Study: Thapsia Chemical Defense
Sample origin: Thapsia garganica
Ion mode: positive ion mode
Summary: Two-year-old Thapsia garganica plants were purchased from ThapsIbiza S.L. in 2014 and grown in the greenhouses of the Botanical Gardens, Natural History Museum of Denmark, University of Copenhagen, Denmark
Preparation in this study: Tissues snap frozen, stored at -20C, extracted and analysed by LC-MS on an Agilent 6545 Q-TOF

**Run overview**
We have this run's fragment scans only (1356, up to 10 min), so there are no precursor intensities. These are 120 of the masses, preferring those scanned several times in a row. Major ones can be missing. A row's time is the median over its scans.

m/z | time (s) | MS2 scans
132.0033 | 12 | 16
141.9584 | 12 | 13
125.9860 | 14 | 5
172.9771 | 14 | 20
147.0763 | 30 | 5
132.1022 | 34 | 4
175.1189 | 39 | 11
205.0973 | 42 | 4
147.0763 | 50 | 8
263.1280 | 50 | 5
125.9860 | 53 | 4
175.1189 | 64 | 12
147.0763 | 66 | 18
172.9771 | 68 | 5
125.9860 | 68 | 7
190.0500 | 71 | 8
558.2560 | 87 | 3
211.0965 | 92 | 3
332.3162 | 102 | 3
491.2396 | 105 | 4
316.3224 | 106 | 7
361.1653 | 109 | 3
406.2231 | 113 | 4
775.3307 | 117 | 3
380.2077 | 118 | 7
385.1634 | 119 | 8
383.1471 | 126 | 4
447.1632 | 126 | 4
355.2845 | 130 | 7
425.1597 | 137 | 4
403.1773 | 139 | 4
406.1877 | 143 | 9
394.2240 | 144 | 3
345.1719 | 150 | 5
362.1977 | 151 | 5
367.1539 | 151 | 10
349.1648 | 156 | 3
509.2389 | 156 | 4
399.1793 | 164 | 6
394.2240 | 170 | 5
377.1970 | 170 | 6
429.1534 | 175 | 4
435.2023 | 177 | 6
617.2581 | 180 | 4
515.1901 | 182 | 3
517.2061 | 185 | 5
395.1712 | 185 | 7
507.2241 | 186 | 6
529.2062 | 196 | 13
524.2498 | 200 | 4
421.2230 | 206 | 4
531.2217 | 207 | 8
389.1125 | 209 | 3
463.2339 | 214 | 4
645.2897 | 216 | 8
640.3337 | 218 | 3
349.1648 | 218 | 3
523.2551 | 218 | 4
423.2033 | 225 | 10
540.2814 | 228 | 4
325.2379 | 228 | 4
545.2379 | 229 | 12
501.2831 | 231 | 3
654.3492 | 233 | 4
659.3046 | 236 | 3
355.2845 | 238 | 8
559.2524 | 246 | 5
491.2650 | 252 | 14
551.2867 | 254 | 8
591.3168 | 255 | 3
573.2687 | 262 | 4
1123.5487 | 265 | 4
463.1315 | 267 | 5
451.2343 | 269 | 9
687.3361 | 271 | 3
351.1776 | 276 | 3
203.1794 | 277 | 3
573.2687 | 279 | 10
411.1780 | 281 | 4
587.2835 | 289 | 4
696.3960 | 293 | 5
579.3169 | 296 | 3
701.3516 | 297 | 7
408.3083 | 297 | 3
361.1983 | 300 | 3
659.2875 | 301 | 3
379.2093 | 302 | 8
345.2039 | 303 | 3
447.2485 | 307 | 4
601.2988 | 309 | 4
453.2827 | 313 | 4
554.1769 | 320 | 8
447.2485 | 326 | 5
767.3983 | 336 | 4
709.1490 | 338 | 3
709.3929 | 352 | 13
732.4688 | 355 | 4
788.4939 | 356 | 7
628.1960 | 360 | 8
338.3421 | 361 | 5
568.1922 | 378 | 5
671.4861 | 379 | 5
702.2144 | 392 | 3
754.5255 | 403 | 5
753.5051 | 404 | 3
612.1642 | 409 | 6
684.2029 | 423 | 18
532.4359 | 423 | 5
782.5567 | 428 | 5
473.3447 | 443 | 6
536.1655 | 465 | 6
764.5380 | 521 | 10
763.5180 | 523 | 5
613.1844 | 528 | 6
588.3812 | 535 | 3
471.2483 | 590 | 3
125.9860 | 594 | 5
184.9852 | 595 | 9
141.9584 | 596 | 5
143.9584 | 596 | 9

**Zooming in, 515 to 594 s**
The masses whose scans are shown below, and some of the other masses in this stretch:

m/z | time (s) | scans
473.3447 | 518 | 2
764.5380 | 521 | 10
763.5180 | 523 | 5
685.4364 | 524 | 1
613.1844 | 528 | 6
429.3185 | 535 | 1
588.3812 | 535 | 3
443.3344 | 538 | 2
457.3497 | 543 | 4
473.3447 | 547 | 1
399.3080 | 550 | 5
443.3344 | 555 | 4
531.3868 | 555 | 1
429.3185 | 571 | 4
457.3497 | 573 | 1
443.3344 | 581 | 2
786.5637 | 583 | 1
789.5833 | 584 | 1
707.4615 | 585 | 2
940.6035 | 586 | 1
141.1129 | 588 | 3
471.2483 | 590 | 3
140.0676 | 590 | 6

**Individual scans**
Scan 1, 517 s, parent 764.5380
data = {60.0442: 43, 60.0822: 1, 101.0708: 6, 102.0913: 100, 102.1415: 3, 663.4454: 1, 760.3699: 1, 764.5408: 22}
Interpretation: By mass alone: 101.0708 C4H9N2O+, 60.0442 C2H6NO+.

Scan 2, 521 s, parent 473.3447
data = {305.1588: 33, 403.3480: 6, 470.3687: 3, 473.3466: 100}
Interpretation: Best ion formula, uncertain: C24H50NaO7+. This scan alone may not settle the call.

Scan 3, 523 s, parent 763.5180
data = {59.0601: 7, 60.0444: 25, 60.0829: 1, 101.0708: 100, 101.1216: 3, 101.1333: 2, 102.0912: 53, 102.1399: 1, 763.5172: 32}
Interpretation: By mass alone: 101.0708 C4H9N2O+, 60.0444 C2H6NO+, 59.0601 C2H7N2+.

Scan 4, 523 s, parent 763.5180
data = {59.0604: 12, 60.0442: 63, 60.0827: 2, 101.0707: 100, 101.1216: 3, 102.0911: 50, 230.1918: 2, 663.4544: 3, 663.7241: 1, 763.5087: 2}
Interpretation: By mass alone: 101.0707 C4H9N2O+, 60.0442 C2H6NO+, 59.0604 C2H7N2+.

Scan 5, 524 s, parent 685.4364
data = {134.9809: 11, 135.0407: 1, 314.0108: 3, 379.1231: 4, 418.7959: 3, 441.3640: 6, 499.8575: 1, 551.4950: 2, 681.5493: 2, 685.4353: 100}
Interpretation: [M+Na]+ of C42H63O4P, probably Tris(2,4-di-tert-butylphenyl)phosphate, CC(C)(C)c1ccc(OP(=O)(Oc2ccc(C(C)(C)C)cc2C(C)(C)C)Oc2ccc(C(C)(C)C)cc2C(C)(C)C)c(C(C)(C)C)c1. Estimated probability 0.86. Class: Organic phosphoric acids and derivatives. Another ion of the same compound would help confirm this.
Peak assignments:
  m/z 134.9809 CH5NaO4P+
  m/z 685.4353 C42H63NaO4P+ (precursor)

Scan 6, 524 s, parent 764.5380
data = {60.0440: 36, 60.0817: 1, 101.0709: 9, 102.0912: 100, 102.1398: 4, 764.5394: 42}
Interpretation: By mass alone: 101.0709 C4H9N2O+, 60.0440 C2H6NO+.

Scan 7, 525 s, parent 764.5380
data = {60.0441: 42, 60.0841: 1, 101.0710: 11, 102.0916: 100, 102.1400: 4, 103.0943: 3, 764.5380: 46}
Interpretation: By mass alone: 101.0710 C4H9N2O+, 60.0441 C2H6NO+.

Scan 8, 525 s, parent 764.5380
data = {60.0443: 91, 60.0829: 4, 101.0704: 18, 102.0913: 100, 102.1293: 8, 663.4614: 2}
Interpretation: By mass alone: 101.0704 C4H9N2O+, 60.0443 C2H6NO+.

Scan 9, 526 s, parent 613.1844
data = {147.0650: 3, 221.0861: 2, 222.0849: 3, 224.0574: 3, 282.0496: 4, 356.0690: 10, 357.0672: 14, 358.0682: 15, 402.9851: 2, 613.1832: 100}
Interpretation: Reads as siloxane background ion. This scan alone may not settle the call. Estimated probability 0.93.

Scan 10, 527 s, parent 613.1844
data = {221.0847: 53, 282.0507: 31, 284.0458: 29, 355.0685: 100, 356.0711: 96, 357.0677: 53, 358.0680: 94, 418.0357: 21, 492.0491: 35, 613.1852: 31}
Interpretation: Reads as siloxane background ion. This scan alone may not settle the call. Estimated probability 0.93.

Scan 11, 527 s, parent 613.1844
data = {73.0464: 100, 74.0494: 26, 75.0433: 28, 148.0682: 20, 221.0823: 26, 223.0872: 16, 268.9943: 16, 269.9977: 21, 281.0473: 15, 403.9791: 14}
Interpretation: Reads as siloxane background ion. Estimated probability 0.95.

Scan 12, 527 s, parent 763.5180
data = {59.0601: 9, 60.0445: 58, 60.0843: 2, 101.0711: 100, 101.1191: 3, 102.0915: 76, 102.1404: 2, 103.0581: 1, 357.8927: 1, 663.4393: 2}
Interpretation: By mass alone: 101.0711 C4H9N2O+, 60.0445 C2H6NO+, 59.0601 C2H7N2+.

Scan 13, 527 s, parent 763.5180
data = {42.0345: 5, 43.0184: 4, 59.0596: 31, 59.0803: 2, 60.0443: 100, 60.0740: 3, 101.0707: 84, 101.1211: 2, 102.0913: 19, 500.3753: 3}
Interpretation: By mass alone: 101.0707 C4H9N2O+, 60.0443 C2H6NO+, 59.0596 C2H7N2+.

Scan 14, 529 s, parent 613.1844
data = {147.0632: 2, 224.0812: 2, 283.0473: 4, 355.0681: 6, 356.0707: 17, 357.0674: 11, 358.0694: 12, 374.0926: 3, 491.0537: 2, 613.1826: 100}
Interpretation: Reads as siloxane background ion. This scan alone may not settle the call. Estimated probability 0.93.

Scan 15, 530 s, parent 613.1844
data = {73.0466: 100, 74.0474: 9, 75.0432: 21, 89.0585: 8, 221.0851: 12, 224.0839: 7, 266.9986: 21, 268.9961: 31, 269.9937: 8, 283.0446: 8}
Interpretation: Reads as siloxane background ion. Estimated probability 0.95.

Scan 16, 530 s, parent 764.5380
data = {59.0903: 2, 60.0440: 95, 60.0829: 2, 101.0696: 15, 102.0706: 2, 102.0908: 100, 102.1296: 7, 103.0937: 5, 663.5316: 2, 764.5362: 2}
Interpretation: By mass alone: 101.0696 C4H9N2O+, 60.0440 C2H6NO+.

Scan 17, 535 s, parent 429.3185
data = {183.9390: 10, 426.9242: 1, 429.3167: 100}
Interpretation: Best ion formula, uncertain: C22H46NaO6+. This scan alone may not settle the call.

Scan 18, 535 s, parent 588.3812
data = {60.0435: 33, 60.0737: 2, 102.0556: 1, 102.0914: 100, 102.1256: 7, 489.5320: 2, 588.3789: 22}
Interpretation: By mass alone: 60.0435 C2H6NO+. Tentative formulas, best first: C34H55NO5P+ 0.09.

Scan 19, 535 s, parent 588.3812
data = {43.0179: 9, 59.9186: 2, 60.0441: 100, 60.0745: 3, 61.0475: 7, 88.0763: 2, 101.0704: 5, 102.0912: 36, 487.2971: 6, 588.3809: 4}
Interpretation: By mass alone: 101.0704 C4H9N2O+, 60.0441 C2H6NO+, 43.0179 C2H3O+.

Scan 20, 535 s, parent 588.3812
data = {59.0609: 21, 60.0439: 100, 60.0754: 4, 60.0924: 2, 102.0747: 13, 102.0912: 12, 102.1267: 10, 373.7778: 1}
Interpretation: By mass alone: 102.1267 C6H16N+, 60.0439 C2H6NO+, 59.0609 C2H7N2+.

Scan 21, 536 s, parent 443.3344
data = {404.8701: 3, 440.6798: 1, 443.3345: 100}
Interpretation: Best ion formula, uncertain: C23H48NaO6+. This scan alone may not settle the call.

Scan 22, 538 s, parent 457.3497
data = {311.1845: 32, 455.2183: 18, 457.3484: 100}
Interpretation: Best ion formula, uncertain: C24H50NaO6+. This scan alone may not settle the call.

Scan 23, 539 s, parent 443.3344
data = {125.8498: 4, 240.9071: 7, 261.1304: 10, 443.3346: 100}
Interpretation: Best ion formula, uncertain: C23H48NaO6+. This scan alone may not settle the call.

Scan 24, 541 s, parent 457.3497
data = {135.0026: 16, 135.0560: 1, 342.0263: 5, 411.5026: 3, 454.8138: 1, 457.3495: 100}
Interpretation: Best ion formula, uncertain: C24H50NaO6+. This scan alone may not settle the call.

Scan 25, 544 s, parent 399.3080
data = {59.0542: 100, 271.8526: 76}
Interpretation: Best ion formula, uncertain: C21H44NaO5+. This scan alone may not settle the call. Much of the strong signal is not assigned to this ion.

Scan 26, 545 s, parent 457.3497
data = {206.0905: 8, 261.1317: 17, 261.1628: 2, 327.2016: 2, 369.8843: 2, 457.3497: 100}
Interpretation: Best ion formula, uncertain: C24H50NaO6+. Estimated probability 0.50.
Peak assignments:
  m/z 261.1317 C10H22NaO6+
  m/z 457.3497 C24H50NaO6+ (precursor)
Possible structures for C24H50O6 [M+Na]+ (probability):
  CCCCCCCCCCCCCCOCCOCCOCCOCCOCCO (0.38)
  none of these (0.62)

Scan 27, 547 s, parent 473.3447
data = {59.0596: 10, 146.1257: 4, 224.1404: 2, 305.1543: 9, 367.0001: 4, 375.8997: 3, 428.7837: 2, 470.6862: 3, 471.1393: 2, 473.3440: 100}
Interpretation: Best ion formula, uncertain: C24H50NaO7+.

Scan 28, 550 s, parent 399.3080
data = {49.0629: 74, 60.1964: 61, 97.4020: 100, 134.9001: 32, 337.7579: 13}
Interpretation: Best ion formula, uncertain: C21H44NaO5+. This scan alone may not settle the call. Much of the strong signal is not assigned to this ion.

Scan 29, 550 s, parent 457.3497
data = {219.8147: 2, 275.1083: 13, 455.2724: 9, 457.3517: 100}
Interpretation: Best ion formula, uncertain: C24H50NaO6+. This scan alone may not settle the call.

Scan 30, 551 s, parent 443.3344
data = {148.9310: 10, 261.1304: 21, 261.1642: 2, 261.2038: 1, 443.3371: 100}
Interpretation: Best ion formula, uncertain: C23H48NaO6+. Estimated probability 0.59.
Peak assignments:
  m/z 261.1304 C10H22NaO6+
  m/z 443.3371 C23H48NaO6+ (precursor)
Possible structures for C23H48O6 [M+Na]+ (probability):
  2-[2-[2-[2-(2-tridecoxyethoxy)ethoxy]ethoxy]ethoxy]ethanol, CCCCCCCCCCCCCOCCOCCOCCOCCOCCO (0.27)
  none of these (0.73)

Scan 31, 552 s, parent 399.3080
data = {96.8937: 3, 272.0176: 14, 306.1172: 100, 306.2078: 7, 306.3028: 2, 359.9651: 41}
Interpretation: Best ion formula, uncertain: C21H44NaO5+. This scan alone may not settle the call. Much of the strong signal is not assigned to this ion.

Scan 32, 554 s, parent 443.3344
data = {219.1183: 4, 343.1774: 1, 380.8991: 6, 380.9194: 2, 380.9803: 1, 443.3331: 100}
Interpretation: Best ion formula, uncertain: C23H48NaO6+. This scan alone may not settle the call.

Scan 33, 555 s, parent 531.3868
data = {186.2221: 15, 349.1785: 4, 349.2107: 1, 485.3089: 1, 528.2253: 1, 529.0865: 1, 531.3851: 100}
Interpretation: Composition C27H56NaO8+; not identified further. Another ion of the same compound would help confirm this.

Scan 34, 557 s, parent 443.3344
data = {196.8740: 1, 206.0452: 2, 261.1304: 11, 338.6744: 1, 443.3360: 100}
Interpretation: Best ion formula, uncertain: C23H48NaO6+. Estimated probability 0.65. Class: Organooxygen compounds.
Peak assignments:
  m/z 261.1304 C10H22NaO6+
  m/z 443.3360 C23H48NaO6+ (precursor)
Possible structures for C23H48O6 [M+Na]+ (probability):
  2-[2-[2-[2-(2-tridecoxyethoxy)ethoxy]ethoxy]ethoxy]ethanol, CCCCCCCCCCCCCOCCOCCOCCOCCOCCO (0.35)
  CC(C)CCCCCCCCCCOCCOCCOCCOCCOCCO (0.03)
  none of these (0.62)

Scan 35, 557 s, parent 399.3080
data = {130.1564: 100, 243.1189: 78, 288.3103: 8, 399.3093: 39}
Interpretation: Best ion formula, uncertain: C21H44NaO5+. This scan alone may not settle the call.

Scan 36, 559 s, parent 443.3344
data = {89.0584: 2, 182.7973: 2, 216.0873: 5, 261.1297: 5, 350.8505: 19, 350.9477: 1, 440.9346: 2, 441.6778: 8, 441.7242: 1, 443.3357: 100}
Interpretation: Best ion formula, uncertain: C23H48NaO6+. This scan alone may not settle the call.

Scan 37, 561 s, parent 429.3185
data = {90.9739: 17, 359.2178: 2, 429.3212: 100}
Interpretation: Best ion formula, uncertain: C22H46NaO6+. This scan alone may not settle the call.

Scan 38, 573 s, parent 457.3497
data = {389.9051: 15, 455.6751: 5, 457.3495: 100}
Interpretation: Best ion formula, uncertain: C24H50NaO6+. This scan alone may not settle the call.

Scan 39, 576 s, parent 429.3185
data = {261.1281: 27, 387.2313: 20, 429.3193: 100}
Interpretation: Best ion formula, uncertain: C22H46NaO6+. This scan alone may not settle the call.

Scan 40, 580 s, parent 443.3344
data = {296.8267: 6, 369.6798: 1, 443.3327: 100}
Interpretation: Best ion formula, uncertain: C23H48NaO6+. This scan alone may not settle the call.

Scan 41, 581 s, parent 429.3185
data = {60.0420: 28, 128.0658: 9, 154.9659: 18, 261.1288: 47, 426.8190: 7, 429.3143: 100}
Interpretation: Composition C22H46NaO6+; not identified further. This scan alone may not settle the call.

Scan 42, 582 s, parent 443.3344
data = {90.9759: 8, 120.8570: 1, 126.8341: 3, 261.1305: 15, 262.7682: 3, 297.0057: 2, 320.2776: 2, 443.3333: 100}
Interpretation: Best ion formula, uncertain: C23H48NaO6+. This scan alone may not settle the call.

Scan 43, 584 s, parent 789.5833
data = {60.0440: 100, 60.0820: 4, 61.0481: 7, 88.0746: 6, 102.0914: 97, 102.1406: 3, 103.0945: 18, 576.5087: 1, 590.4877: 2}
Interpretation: By mass alone: 88.0746 C4H10NO+, 60.0440 C2H6NO+.

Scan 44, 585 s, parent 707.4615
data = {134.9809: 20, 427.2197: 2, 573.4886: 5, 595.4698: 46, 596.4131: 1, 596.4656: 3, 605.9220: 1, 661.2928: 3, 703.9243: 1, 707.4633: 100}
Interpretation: C38H69NaO8P+; most likely C38H69O8P as [M+Na]+. No structure assigned.

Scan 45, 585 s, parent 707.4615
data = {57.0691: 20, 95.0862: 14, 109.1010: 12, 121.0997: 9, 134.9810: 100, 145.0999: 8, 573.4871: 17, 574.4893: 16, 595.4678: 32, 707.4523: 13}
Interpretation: Best ion formula, uncertain: C38H69NaO8P+. Estimated probability 0.56.
Peak assignments:
  m/z 57.0691 C4H9+
  m/z 95.0862 C7H11+
  m/z 109.1010 C8H13+
  m/z 121.0997 C9H13+
  m/z 134.9810 CH5NaO4P+
  m/z 145.0999 C11H13+
  m/z 707.4523 C38H69NaO8P+ (precursor)
Possible structures for C38H69O8P [M+Na]+ (probability):
  CCCC=CCCCCCCCC(=O)OCC(COP(=O)(O)OC)OC(=O)CCCCCCCCCC=CCC=CCCCCCC (0.08)
  CCCCC=CCC=CCCCCCCCC(=O)OC(COC(=O)CCCCCCCC=CCCCCCC)COP(=O)(O)OCC (0.05)
  CCCC=CCC=CCCCCCCCC(=O)OC(COC(=O)CCCCCCCC=CCCCCCCCC)COP(=O)(O)OC (0.04)
  CCCCC=CCC=CCCCCCCCC(=O)OC(COC(=O)CCCCCCCC=CCCCCCCC)COP(=O)(O)OC (0.04)
  none of these (0.79)

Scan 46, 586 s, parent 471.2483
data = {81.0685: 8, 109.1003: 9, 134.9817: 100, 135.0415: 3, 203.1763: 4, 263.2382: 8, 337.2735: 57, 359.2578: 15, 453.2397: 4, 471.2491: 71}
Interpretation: Tentatively CCCCCC=CCC=CCCCCCCCC(=O)OCC(O)COP(=O)(O)OC or a related isomer (C22H41O7P, [M+Na]+). Estimated probability 0.52. Class: Glycerophospholipids.
Peak assignments:
  m/z 109.1003 C8H13+
  m/z 134.9817 CH5NaO4P+
  m/z 263.2382 C18H31O+
  m/z 337.2735 C21H37O3+
  m/z 453.2397 C22H39NaO6P+
  m/z 471.2491 C22H41NaO7P+ (precursor)
Possible structures for C22H41O7P [M+Na]+ (probability):
  CCCCCC=CCC=CCCCCCCCC(=O)OCC(O)COP(=O)(O)OC (0.24)
  CCCCCC=CCC=CCCCCCCCC(=O)OC(CO)COP(=O)(O)OC (in silico) (0.06)
  none of these (0.70)

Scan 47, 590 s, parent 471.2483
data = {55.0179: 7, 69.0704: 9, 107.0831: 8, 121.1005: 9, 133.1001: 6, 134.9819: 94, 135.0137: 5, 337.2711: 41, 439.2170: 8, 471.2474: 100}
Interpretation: Tentatively CCCCCC=CCC=CCCCCCCCC(=O)OCC(O)COP(=O)(O)OC or a related isomer (C22H41O7P, [M+Na]+). Estimated probability 0.51. Class: Glycerophospholipids.
Peak assignments:
  m/z 55.0179 C3H3O+
  m/z 69.0704 C5H9+
  m/z 121.1005 C9H13+
  m/z 133.1001 C10H13+
  m/z 134.9819 CH5NaO4P+
  m/z 471.2474 C22H41NaO7P+ (precursor)
Possible structures for C22H41O7P [M+Na]+ (probability):
  CCCCCC=CCC=CCCCCCCCC(=O)OCC(O)COP(=O)(O)OC (0.26)
  CCCCCC=CCC=CCCCCCCCC(=O)OC(CO)COP(=O)(O)OC (in silico) (0.05)
  none of these (0.69)

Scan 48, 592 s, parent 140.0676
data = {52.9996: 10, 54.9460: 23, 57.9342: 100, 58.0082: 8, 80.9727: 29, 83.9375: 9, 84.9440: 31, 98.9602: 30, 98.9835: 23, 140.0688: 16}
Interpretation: Best ion formula, uncertain: C5H11NNaO2+. This scan alone may not settle the call. Much of the strong signal is not assigned to this ion.

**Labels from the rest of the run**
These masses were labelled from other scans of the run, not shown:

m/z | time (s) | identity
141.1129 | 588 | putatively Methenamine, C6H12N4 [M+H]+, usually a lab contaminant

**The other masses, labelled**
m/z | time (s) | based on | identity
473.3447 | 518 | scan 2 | tentatively C24H50NaO7+
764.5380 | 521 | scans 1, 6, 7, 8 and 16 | unlabelled
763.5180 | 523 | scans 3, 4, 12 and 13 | unlabelled
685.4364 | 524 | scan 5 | likely Tris(2,4-di-tert-butylphenyl)phosphate, C42H63O4P [M+Na]+, usually a lab contaminant
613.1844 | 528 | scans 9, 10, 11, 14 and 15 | probably a siloxane background ion
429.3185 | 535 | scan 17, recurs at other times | tentatively C22H46NaO6+ (perhaps background, or a peak's tail)
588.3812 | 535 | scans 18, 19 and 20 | unlabelled
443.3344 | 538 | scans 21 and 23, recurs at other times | tentatively C23H48NaO6+ (perhaps background, or a peak's tail)
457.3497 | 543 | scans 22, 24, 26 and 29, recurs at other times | tentatively C24H50NaO6+ (perhaps background, or a peak's tail)
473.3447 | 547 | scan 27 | tentatively C24H50NaO7+
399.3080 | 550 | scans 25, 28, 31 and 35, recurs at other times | tentatively C21H44NaO5+ (the spectrum may be mixed) (perhaps background, or a peak's tail)
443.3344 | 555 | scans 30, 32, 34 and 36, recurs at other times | tentatively C23H48NaO6+ (perhaps background, or a peak's tail)
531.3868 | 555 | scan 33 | probably C27H56NaO8+
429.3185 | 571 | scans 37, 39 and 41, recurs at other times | tentatively C22H46NaO6+ (perhaps background, or a peak's tail)
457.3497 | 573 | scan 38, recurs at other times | tentatively C24H50NaO6+ (perhaps background, or a peak's tail)
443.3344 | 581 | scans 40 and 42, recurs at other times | tentatively C23H48NaO6+ (perhaps background, or a peak's tail)
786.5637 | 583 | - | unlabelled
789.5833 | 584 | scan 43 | unlabelled
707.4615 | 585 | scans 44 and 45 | probably C38H69O8P [M+Na]+
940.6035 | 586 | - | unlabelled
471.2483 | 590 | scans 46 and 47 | tentatively CCCCCC=CCC=CCCCCCCCC(=O)OCC(O)COP(=O)(O)OC or an isomer, C22H41O7P [M+Na]+
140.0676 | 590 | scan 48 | tentatively C5H11NNaO2+ (the spectrum may be mixed)